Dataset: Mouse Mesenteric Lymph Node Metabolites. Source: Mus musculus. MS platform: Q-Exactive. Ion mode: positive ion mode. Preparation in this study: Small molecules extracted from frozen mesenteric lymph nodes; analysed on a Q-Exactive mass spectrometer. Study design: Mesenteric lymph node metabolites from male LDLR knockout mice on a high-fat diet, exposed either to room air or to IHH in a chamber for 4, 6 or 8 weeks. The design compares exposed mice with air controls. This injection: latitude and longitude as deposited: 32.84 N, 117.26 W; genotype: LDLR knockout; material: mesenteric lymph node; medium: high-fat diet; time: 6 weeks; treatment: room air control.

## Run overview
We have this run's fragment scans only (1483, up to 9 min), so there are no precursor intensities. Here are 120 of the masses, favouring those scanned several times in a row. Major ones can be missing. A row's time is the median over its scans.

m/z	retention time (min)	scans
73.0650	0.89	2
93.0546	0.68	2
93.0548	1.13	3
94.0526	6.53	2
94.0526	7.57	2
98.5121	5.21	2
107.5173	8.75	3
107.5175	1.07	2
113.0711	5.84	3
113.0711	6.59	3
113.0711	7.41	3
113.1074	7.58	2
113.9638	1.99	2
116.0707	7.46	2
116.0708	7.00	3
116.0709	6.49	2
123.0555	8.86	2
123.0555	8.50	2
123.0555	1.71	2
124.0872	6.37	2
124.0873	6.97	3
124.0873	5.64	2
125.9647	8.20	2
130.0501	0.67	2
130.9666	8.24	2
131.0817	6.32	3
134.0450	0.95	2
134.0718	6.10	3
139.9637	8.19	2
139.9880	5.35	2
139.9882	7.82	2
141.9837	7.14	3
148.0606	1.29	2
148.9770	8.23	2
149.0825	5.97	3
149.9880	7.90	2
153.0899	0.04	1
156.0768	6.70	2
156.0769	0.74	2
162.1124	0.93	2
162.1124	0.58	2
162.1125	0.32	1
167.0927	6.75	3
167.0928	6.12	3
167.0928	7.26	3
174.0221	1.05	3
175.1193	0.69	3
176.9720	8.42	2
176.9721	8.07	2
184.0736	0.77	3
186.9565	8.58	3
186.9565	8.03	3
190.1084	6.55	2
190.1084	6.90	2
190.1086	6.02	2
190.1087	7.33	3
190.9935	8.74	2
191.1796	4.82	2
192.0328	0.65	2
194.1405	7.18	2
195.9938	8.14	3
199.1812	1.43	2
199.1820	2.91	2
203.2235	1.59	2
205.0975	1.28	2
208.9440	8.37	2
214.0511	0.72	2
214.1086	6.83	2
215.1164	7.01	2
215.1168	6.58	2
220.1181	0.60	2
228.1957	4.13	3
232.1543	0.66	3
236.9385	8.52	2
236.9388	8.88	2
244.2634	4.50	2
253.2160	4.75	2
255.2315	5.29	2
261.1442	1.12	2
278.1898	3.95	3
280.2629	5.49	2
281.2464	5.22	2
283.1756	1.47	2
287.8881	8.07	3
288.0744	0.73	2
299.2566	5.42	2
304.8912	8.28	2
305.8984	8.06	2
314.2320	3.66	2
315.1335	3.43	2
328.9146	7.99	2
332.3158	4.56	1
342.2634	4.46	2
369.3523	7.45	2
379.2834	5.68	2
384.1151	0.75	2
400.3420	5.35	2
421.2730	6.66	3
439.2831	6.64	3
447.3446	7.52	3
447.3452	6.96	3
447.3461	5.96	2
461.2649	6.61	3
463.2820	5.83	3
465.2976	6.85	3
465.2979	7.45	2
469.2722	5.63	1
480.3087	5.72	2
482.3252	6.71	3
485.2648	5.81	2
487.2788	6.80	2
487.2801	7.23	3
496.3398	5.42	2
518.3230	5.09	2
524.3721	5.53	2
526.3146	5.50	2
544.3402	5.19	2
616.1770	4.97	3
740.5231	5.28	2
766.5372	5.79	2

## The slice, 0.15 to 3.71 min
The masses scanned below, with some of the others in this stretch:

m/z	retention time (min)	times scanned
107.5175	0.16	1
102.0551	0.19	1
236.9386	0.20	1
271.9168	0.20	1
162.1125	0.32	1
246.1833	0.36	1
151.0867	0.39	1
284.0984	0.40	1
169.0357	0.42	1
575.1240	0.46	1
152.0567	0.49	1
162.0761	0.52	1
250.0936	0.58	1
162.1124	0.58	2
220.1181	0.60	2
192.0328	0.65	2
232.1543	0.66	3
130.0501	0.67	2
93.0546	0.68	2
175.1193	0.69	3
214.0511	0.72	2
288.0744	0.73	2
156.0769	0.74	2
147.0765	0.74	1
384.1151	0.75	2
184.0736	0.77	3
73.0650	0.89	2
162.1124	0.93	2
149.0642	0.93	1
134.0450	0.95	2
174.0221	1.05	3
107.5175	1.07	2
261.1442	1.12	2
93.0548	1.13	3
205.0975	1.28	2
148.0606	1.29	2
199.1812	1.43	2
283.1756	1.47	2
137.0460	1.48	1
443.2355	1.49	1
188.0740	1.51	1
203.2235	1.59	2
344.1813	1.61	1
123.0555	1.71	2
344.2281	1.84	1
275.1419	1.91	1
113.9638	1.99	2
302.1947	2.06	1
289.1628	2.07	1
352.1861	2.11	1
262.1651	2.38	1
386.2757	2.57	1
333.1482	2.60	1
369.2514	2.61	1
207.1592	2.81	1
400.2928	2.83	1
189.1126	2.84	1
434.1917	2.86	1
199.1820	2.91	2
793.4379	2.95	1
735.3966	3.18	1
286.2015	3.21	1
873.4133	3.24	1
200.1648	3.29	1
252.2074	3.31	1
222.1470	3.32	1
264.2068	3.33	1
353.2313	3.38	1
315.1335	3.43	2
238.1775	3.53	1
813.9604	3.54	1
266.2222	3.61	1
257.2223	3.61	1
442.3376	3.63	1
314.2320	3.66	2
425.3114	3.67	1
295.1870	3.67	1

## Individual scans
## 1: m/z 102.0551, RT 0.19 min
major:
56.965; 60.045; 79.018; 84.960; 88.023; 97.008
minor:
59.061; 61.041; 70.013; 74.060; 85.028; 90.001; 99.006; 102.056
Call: Best ion formula, uncertain: C4H8NO2+. Some main peaks are unassigned, so the spectrum may be mixed.

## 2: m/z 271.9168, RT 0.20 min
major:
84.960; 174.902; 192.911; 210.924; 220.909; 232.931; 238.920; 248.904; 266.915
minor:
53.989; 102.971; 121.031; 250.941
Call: Likely inorganic or metal-containing ion. Estimated probability 0.80.

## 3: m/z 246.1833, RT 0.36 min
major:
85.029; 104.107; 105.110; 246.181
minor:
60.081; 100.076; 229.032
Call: By mass alone: 104.107 C5H14NO+, 85.029 C4H5O2+. Often a marker: 104.107 (choline), 85.029 (the acylcarnitine marker); isomers are possible.

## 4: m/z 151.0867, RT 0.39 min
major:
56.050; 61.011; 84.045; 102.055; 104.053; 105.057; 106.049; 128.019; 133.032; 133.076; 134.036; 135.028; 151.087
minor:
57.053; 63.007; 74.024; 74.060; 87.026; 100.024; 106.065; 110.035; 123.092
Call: Likely formula C8H10N2O ([M+H]+, ion C8H11N2O+). Some main peaks are unassigned, so the spectrum may be mixed.

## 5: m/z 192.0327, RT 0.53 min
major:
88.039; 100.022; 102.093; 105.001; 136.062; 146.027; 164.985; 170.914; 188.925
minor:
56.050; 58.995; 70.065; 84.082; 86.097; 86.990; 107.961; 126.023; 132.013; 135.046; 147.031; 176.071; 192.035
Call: Likely formula C6H9NO4S ([M+H]+, ion C6H10NO4S+). Estimated probability 0.83. Class: Carboxylic acids and derivatives.
Possible structures for C6H9NO4S [M+H]+ (probability):
- 47% 2-(carboxymethyl)-1,3-thiazolidine-4-carboxylic acid, O=C(O)CC1NC(C(=O)O)CS1
- 7% thiomorpholine-3,5-dicarboxylic acid, O=C(O)C1CSCC(C(=O)O)N1
- 6% 2-methyl-1,3-thiazolidine-2,4-dicarboxylic acid, CC1(C(=O)O)NC(C(=O)O)CS1
- 5% 2-(2-hydroxyacetyl)-1,3-thiazolidine-4-carboxylic acid, O=C(O)C1CSC(C(=O)CO)N1
- 35% something else
Annotated peaks:
- m/z 56.050 C3H6N+
- m/z 58.995 C2H3S+
- m/z 70.065 C4H8N+
- m/z 84.082 C5H10N+
- m/z 86.990 C3H3OS+
- m/z 88.039 C3H6NO2+
- m/z 100.022 C4H6NS+ (loss of C2H4O4)
- m/z 105.001 C3H5O2S+ (loss of C3H5NO2)
- m/z 146.027 C5H8NO2S+ (loss of CH2O2)
- m/z 192.035 C6H10NO4S+ (precursor)

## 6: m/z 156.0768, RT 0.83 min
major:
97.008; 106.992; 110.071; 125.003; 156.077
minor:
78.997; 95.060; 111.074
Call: histidine, NC(Cc1c[nH]cn1)C(=O)O; C6H9N3O2, [M+H]+. No standard was run. Some main peaks are unassigned, so the spectrum may be mixed.

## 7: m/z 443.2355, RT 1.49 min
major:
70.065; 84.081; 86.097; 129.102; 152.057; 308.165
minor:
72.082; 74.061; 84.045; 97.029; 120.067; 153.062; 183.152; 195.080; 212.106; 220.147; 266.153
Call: By mass alone: 120.067 C4H10NO3+, 97.029 C5H5O2+, 86.097 C5H12N+, 84.081 C5H10N+, 84.045 C4H6NO+, 70.065 C4H8N+. Often a marker: 86.097 (leucine or isoleucine immonium), 84.081 (lysine or pipecolate immonium), 70.065 (proline immonium); isomers are possible.

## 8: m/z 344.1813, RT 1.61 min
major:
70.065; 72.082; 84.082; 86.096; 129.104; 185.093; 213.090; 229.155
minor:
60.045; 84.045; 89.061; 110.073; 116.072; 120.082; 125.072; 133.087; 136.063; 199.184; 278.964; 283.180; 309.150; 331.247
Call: Tentatively Asp-Pro-Ile, CCC(C)C(NC(=O)C1CCCN1C(=O)C(N)CC(=O)O)C(=O)O or a related isomer (C15H25N3O6, [M+H]+). Estimated probability 0.52.
Possible structures for C15H25N3O6 [M+H]+ (probability):
- 24% Asp-Pro-Ile, CCC(C)C(NC(=O)C1CCCN1C(=O)C(N)CC(=O)O)C(=O)O
- 16% Asp-Pro-Leu, CC(C)CC(NC(=O)C1CCCN1C(=O)C(N)CC(=O)O)C(=O)O
- 60% something else
Annotated peaks:
- m/z 60.045 C2H6NO+
- m/z 70.065 C4H8N+
- m/z 72.082 C4H10N+
- m/z 84.045 C4H6NO+
- m/z 84.082 C5H10N+
- m/z 86.096 C5H12N+
- m/z 89.061 C4H9O2+
- m/z 120.082 C8H10N+
- m/z 125.072 C6H9N2O+
- m/z 185.093 C8H13N2O3+
- m/z 213.090 C12H11N3O+•
- m/z 229.155 C11H21N2O3+

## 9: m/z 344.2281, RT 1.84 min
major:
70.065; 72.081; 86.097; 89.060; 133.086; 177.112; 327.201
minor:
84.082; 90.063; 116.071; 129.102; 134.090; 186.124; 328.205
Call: Composition C14H34NO8+; not identified further. Estimated probability 1.00.
Annotated peaks:
- m/z 89.060 C4H9O2+
- m/z 133.086 C6H13O3+
- m/z 177.112 C8H17O4+
- m/z 327.201 C14H31O8+ (loss of NH3)

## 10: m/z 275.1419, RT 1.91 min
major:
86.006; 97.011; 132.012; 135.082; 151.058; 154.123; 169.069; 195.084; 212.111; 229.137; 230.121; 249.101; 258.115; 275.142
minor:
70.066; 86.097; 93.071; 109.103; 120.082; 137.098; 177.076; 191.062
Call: Likely formula C12H22N2O3S ([M+H]+, ion C12H23N2O3S+). Estimated probability 0.80.
Possible structures for C12H22N2O3S [M+H]+ (probability):
- 13% NC(=O)CCCCCCCC1NC(C(=O)O)CS1 (in silico)
- 87% something else
Annotated peaks:
- m/z 70.066 C4H8N+
- m/z 86.006 C3H4NS+
- m/z 86.097 C5H12N+
- m/z 93.071 C7H9+
- m/z 97.011 C5H5S+
- m/z 132.012 C4H6NO2S+
- m/z 151.058 C9H11S+
- m/z 154.123 C9H16NO+
- m/z 169.069 C9H13OS+
- m/z 195.084 C11H15OS+
- m/z 212.111 C11H18NOS+ (loss of CH5NO2)
- m/z 229.137 C11H21N2OS+ (loss of CH2O2)
- m/z 230.121 C11H20NO2S+ (loss of CH3NO)
- m/z 258.115 C12H20NO3S+ (loss of NH3)
- m/z 275.142 C12H23N2O3S+ (precursor)

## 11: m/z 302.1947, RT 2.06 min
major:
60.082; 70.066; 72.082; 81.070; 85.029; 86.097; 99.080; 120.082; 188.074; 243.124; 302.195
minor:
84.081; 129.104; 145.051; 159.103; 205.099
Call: Composition C15H28NO5+; not identified further. Estimated probability 0.99.
Annotated peaks:
- m/z 60.082 C3H10N+
- m/z 70.066 C4H8N+
- m/z 72.082 C4H10N+
- m/z 81.070 C6H9+
- m/z 84.081 C5H10N+
- m/z 85.029 C4H5O2+
- m/z 86.097 C5H12N+
- m/z 99.080 C6H11O+
- m/z 243.124 C12H19O5+ (loss of C3H9N)
- m/z 302.195 C15H28NO5+ (precursor)

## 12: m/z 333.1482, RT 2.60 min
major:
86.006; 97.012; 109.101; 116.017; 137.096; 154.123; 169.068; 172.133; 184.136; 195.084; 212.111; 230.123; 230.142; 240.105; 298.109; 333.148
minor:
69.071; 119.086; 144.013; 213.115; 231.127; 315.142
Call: Likely formula C14H24N2O5S ([M+H]+, ion C14H25N2O5S+). Estimated probability 0.91. Class: Carboxylic acids and derivatives.
Possible structures for C14H24N2O5S [M+H]+ (probability):
- 17% O=C(O)CCCCCCCC1NC(C(=O)NCC(=O)O)CS1 (in silico)
- 83% something else
Annotated peaks:
- m/z 69.071 C5H9+
- m/z 86.006 C3H4NS+
- m/z 97.012 C5H5S+
- m/z 109.101 C8H13+
- m/z 116.017 C4H6NOS+
- m/z 119.086 C9H11+
- m/z 137.096 C9H13O+
- m/z 154.123 C9H16NO+
- m/z 169.068 C9H13OS+
- m/z 172.133 C9H18NO2+
- m/z 195.084 C11H15OS+
- m/z 212.111 C11H18NOS+
- m/z 230.142 C14H18N2O+•
- m/z 240.105 C12H18NO2S+ (loss of C2H7NO3)
- m/z 298.109 C14H20NO4S+ (loss of H2O + NH3)
- m/z 333.148 C14H25N2O5S+ (precursor)

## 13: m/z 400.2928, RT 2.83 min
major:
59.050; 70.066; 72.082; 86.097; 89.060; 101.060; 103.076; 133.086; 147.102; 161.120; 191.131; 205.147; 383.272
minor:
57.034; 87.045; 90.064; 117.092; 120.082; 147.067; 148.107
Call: Composition C18H42NO8+; not identified further. Estimated probability 0.99.
Annotated peaks:
- m/z 57.034 C3H5O+
- m/z 59.050 C3H7O+
- m/z 87.045 C4H7O2+
- m/z 89.060 C4H9O2+
- m/z 101.060 C5H9O2+
- m/z 103.076 C5H11O2+
- m/z 117.092 C6H13O2+
- m/z 133.086 C6H13O3+
- m/z 147.102 C7H15O3+
- m/z 161.120 C11H15N+•
- m/z 191.131 C12H17NO+•
- m/z 205.147 C13H19NO+•

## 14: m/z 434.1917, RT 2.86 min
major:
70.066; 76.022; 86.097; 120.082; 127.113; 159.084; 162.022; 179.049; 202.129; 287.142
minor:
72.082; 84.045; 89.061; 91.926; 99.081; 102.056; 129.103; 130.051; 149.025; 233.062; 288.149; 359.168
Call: By mass alone: 129.103 C6H13N2O+, 102.056 C4H8NO2+, 99.081 C6H11O+, 89.061 C4H9O2+, 86.097 C5H12N+, 84.045 C4H6NO+, 72.082 C4H10N+, 70.066 C4H8N+. Often a marker: 86.097 (leucine or isoleucine immonium), 70.066 (proline immonium); isomers are possible.

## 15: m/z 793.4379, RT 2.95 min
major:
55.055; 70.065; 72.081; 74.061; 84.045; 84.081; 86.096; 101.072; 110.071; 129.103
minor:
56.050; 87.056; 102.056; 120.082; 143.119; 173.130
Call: By mass alone: 102.056 C4H8NO2+, 86.096 C5H12N+, 84.081 C5H10N+, 84.045 C4H6NO+, 74.061 C3H8NO+, 72.081 C4H10N+, 70.065 C4H8N+, 56.050 C3H6N+, 55.055 C4H7+. Often a marker: 86.096 (leucine or isoleucine immonium), 84.081 (lysine or pipecolate immonium), 84.045 (glutamate or glutamine fragment); isomers are possible.

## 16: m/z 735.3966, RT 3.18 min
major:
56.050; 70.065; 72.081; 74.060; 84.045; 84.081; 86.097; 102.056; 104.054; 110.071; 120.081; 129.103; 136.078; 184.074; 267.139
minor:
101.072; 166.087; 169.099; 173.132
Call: By mass alone: 120.081 C8H10N+, 102.056 C4H8NO2+, 101.072 C4H9N2O+, 86.097 C5H12N+, 84.081 C5H10N+, 84.045 C4H6NO+, 74.060 C3H8NO+, 72.081 C4H10N+, 70.065 C4H8N+, 56.050 C3H6N+. Often a marker: 120.081 (phenylalanine immonium), 84.081 (lysine or pipecolate immonium), 84.045 (glutamate or glutamine fragment); isomers are possible.

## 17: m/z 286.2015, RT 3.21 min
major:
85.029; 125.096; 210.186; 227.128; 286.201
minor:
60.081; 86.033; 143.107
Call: Composition C15H28NO4+; not identified further. Estimated probability 1.00.
Annotated peaks:
- m/z 60.081 C3H10N+
- m/z 85.029 C4H5O2+
- m/z 125.096 C8H13O+
- m/z 143.107 C8H15O2+
- m/z 210.186 C13H24NO+ (loss of C2H4O3)
- m/z 227.128 C12H19O4+ (loss of C3H9N)
- m/z 286.201 C15H28NO4+ (precursor)

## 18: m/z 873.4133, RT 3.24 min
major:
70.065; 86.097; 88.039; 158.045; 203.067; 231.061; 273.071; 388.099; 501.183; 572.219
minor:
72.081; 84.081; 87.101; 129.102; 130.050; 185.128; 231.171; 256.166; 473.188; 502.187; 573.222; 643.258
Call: By mass alone: 130.050 C5H8NO3+, 88.039 C3H6NO2+, 86.097 C5H12N+, 84.081 C5H10N+, 70.065 C4H8N+. Often a marker: 86.097 (leucine or isoleucine immonium); isomers are possible.

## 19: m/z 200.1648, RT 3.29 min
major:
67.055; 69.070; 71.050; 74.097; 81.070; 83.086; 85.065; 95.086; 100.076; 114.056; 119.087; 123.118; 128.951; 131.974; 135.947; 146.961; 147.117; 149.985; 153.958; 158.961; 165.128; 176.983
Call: Composition C11H22NO2+; not identified further. Estimated probability 0.94.
Possible structures for C11H21NO2 [M+H]+ (probability):
- 15% 10-oxoundecanamide, CC(=O)CCCCCCCCC(N)=O
- 8% 11-oxoundecanamide, NC(=O)CCCCCCCCCC=O
- 77% something else
Annotated peaks:
- m/z 67.055 C5H7+
- m/z 69.070 C5H9+
- m/z 71.050 C4H7O+
- m/z 74.097 C4H12N+
- m/z 81.070 C6H9+
- m/z 83.086 C6H11+
- m/z 85.065 C5H9O+
- m/z 95.086 C7H11+
- m/z 100.076 C5H10NO+
- m/z 147.117 C11H15+ (loss of 2 H2O + NH3)
- m/z 165.128 C11H17O+ (loss of H2O + NH3)

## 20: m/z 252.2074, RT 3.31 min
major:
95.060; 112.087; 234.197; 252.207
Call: Likely formula C14H25N3O ([M+H]+, ion C14H26N3O+). Estimated probability 0.96.
Annotated peaks:
- m/z 95.060 C5H7N2+
- m/z 112.087 C5H10N3+
- m/z 234.197 C14H24N3+ (loss of H2O)
- m/z 252.207 C14H26N3O+ (precursor)

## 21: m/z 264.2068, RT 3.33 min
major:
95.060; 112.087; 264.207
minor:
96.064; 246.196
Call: Likely formula C15H25N3O ([M+H]+, ion C15H26N3O+). Estimated probability 0.83. Class: Fatty Acyls.
Annotated peaks:
- m/z 95.060 C5H7N2+
- m/z 112.087 C5H10N3+
- m/z 246.196 C15H24N3+ (loss of H2O)
- m/z 264.207 C15H26N3O+ (precursor)

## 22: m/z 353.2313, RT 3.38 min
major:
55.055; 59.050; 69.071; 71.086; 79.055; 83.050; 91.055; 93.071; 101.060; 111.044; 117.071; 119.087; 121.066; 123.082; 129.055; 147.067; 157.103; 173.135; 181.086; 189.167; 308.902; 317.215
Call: Composition C20H33O5+; not identified further. Estimated probability 1.00.
Annotated peaks:
- m/z 55.055 C4H7+
- m/z 59.050 C3H7O+
- m/z 69.071 C5H9+
- m/z 71.086 C5H11+
- m/z 79.055 C6H7+
- m/z 83.050 C5H7O+
- m/z 91.055 C7H7+
- m/z 93.071 C7H9+
- m/z 101.060 C5H9O2+
- m/z 111.044 C6H7O2+
- m/z 117.071 C9H9+
- m/z 121.066 C8H9O+
- m/z 129.055 C6H9O3+
- m/z 181.086 C10H13O3+

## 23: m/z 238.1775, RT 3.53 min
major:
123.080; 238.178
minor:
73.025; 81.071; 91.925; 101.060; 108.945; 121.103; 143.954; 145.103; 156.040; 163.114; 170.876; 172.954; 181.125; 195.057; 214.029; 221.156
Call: Composition C12H25NNaO2+; not identified further. Another ion of the same compound would help confirm this. Estimated probability 0.98.
Annotated peaks:
- m/z 81.071 C6H9+
- m/z 101.060 C5H9O2+
- m/z 123.080 C8H11O+
- m/z 238.178 C12H25NNaO2+ (precursor)

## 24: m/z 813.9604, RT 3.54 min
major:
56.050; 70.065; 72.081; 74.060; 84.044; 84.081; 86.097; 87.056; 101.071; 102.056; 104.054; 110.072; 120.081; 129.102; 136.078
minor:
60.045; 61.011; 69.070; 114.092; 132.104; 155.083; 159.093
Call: By mass alone: 120.081 C8H10N+, 102.056 C4H8NO2+, 101.071 C4H9N2O+, 87.056 C3H7N2O+, 86.097 C5H12N+, 84.081 C5H10N+, 84.044 C4H6NO+, 74.060 C3H8NO+, 72.081 C4H10N+, 70.065 C4H8N+, 60.045 C2H6NO+, 56.050 C3H6N+. Often a marker: 120.081 (phenylalanine immonium), 84.081 (lysine or pipecolate immonium), 84.044 (glutamate or glutamine fragment); isomers are possible.

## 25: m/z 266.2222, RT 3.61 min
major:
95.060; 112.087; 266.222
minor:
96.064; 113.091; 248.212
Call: Likely formula C15H27N3O ([M+H]+, ion C15H28N3O+). Estimated probability 1.00.
Annotated peaks:
- m/z 95.060 C5H7N2+
- m/z 112.087 C5H10N3+
- m/z 248.212 C15H26N3+ (loss of H2O)
- m/z 266.222 C15H28N3O+ (precursor)

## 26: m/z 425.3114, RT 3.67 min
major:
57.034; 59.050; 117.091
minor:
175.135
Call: Neutral formula C21H44O8 ([M+H]+); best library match PPG (7), SMILES CC(O)COC(C)COC(C)COC(C)COC(C)COC(C)COC(C)CO.
Annotated peaks:
- m/z 57.034 C3H5O+
- m/z 59.050 C3H7O+
- m/z 117.091 C6H13O2+

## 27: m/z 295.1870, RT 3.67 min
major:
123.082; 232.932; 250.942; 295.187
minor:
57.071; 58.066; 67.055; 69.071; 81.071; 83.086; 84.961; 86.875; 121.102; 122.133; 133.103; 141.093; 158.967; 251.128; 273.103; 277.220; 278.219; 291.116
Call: By mass alone: 83.086 C6H11+, 81.071 C6H9+, 69.071 C5H9+, 67.055 C5H7+, 58.066 C3H8N+, 57.071 C4H9+.

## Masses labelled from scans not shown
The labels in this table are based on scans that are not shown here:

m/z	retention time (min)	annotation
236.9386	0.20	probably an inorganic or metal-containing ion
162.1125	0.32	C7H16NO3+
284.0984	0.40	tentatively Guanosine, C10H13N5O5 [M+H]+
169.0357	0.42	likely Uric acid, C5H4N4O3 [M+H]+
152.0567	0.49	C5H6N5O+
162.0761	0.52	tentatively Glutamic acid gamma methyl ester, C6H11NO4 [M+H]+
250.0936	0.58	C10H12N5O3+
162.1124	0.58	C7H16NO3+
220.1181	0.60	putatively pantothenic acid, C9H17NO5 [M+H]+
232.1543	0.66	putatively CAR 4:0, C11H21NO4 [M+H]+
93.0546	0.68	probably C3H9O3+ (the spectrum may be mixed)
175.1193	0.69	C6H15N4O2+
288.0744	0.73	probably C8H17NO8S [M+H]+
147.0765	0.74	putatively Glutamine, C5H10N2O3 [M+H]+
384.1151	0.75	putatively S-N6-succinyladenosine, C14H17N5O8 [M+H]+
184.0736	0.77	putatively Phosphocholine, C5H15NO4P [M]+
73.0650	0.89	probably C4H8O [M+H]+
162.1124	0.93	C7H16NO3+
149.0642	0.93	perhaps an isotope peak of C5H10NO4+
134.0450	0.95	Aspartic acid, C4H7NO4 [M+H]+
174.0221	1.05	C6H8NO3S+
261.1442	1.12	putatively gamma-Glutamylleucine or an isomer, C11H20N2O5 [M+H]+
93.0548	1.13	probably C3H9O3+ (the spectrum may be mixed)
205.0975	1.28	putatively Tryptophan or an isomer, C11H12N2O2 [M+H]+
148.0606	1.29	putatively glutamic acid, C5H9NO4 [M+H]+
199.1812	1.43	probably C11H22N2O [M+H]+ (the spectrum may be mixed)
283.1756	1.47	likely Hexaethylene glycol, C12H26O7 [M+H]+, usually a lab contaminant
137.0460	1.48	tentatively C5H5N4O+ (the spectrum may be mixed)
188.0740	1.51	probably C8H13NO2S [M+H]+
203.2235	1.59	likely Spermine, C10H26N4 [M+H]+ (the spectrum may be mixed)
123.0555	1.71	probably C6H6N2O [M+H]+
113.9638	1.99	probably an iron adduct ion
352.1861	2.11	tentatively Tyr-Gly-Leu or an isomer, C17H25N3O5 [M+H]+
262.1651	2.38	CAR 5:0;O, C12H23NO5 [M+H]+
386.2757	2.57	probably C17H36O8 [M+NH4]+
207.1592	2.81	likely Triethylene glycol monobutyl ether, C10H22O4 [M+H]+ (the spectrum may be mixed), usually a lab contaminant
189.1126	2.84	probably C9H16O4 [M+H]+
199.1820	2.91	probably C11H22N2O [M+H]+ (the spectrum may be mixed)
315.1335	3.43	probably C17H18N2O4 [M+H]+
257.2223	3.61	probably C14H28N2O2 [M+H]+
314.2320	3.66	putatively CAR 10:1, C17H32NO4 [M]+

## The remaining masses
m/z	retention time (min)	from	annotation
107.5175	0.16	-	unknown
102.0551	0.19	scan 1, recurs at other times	tentatively C4H8NO2+ (the spectrum may be mixed) (perhaps background, or a peak's tail)
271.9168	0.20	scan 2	probably an inorganic or metal-containing ion
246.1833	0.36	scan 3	unknown
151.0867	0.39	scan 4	probably C8H10N2O [M+H]+ (the spectrum may be mixed)
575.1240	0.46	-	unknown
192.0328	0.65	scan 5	probably C6H9NO4S [M+H]+
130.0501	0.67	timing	probably [M+H-NH3]+ of the molecule that gives 147.0765 (putatively Glutamine)
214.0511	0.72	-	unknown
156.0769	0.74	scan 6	likely histidine, C6H9N3O2 [M+H]+ (the spectrum may be mixed)
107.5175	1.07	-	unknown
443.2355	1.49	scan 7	unknown
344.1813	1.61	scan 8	tentatively Asp-Pro-Ile or an isomer, C15H25N3O6 [M+H]+
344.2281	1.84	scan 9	C14H34NO8+
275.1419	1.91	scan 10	probably C12H22N2O3S [M+H]+
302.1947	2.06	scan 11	C15H28NO5+
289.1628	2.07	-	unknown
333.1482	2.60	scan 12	probably C14H24N2O5S [M+H]+
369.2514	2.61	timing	probably [M+H]+ of the molecule that gives 386.2757 (C17H36O8)
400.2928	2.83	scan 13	C18H42NO8+
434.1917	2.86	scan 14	unknown
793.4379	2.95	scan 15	unknown
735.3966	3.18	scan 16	unknown
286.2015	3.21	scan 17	C15H28NO4+
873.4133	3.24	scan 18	unknown
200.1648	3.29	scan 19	C11H22NO2+
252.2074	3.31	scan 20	probably C14H25N3O [M+H]+
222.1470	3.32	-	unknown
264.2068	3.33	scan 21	probably C15H25N3O [M+H]+
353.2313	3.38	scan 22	C20H33O5+
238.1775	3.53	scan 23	probably C12H25NNaO2+
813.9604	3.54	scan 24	unknown
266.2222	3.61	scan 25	probably C15H27N3O [M+H]+
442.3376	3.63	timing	probably [M+NH4]+ of the molecule that gives 425.3114 (putatively PPG (7)), usually a lab contaminant
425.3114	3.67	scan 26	putatively PPG (7), C21H44O8 [M+H]+, usually a lab contaminant
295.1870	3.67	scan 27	unknown

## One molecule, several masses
- At 0.74 min, 2 masses probably come from one molecule, putatively Glutamine (C5H10N2O3): 147.0765 [M+H]+ and 130.0501 [M+H-NH3]+.
- At 2.57 min, 2 masses probably come from one molecule, C17H36O8: 386.2757 [M+NH4]+ and 369.2514 [M+H]+.
- At 3.67 min, 2 masses probably come from one molecule, putatively PPG (7) (C21H44O8), usually a lab contaminant: 425.3114 [M+H]+ and 442.3376 [M+NH4]+.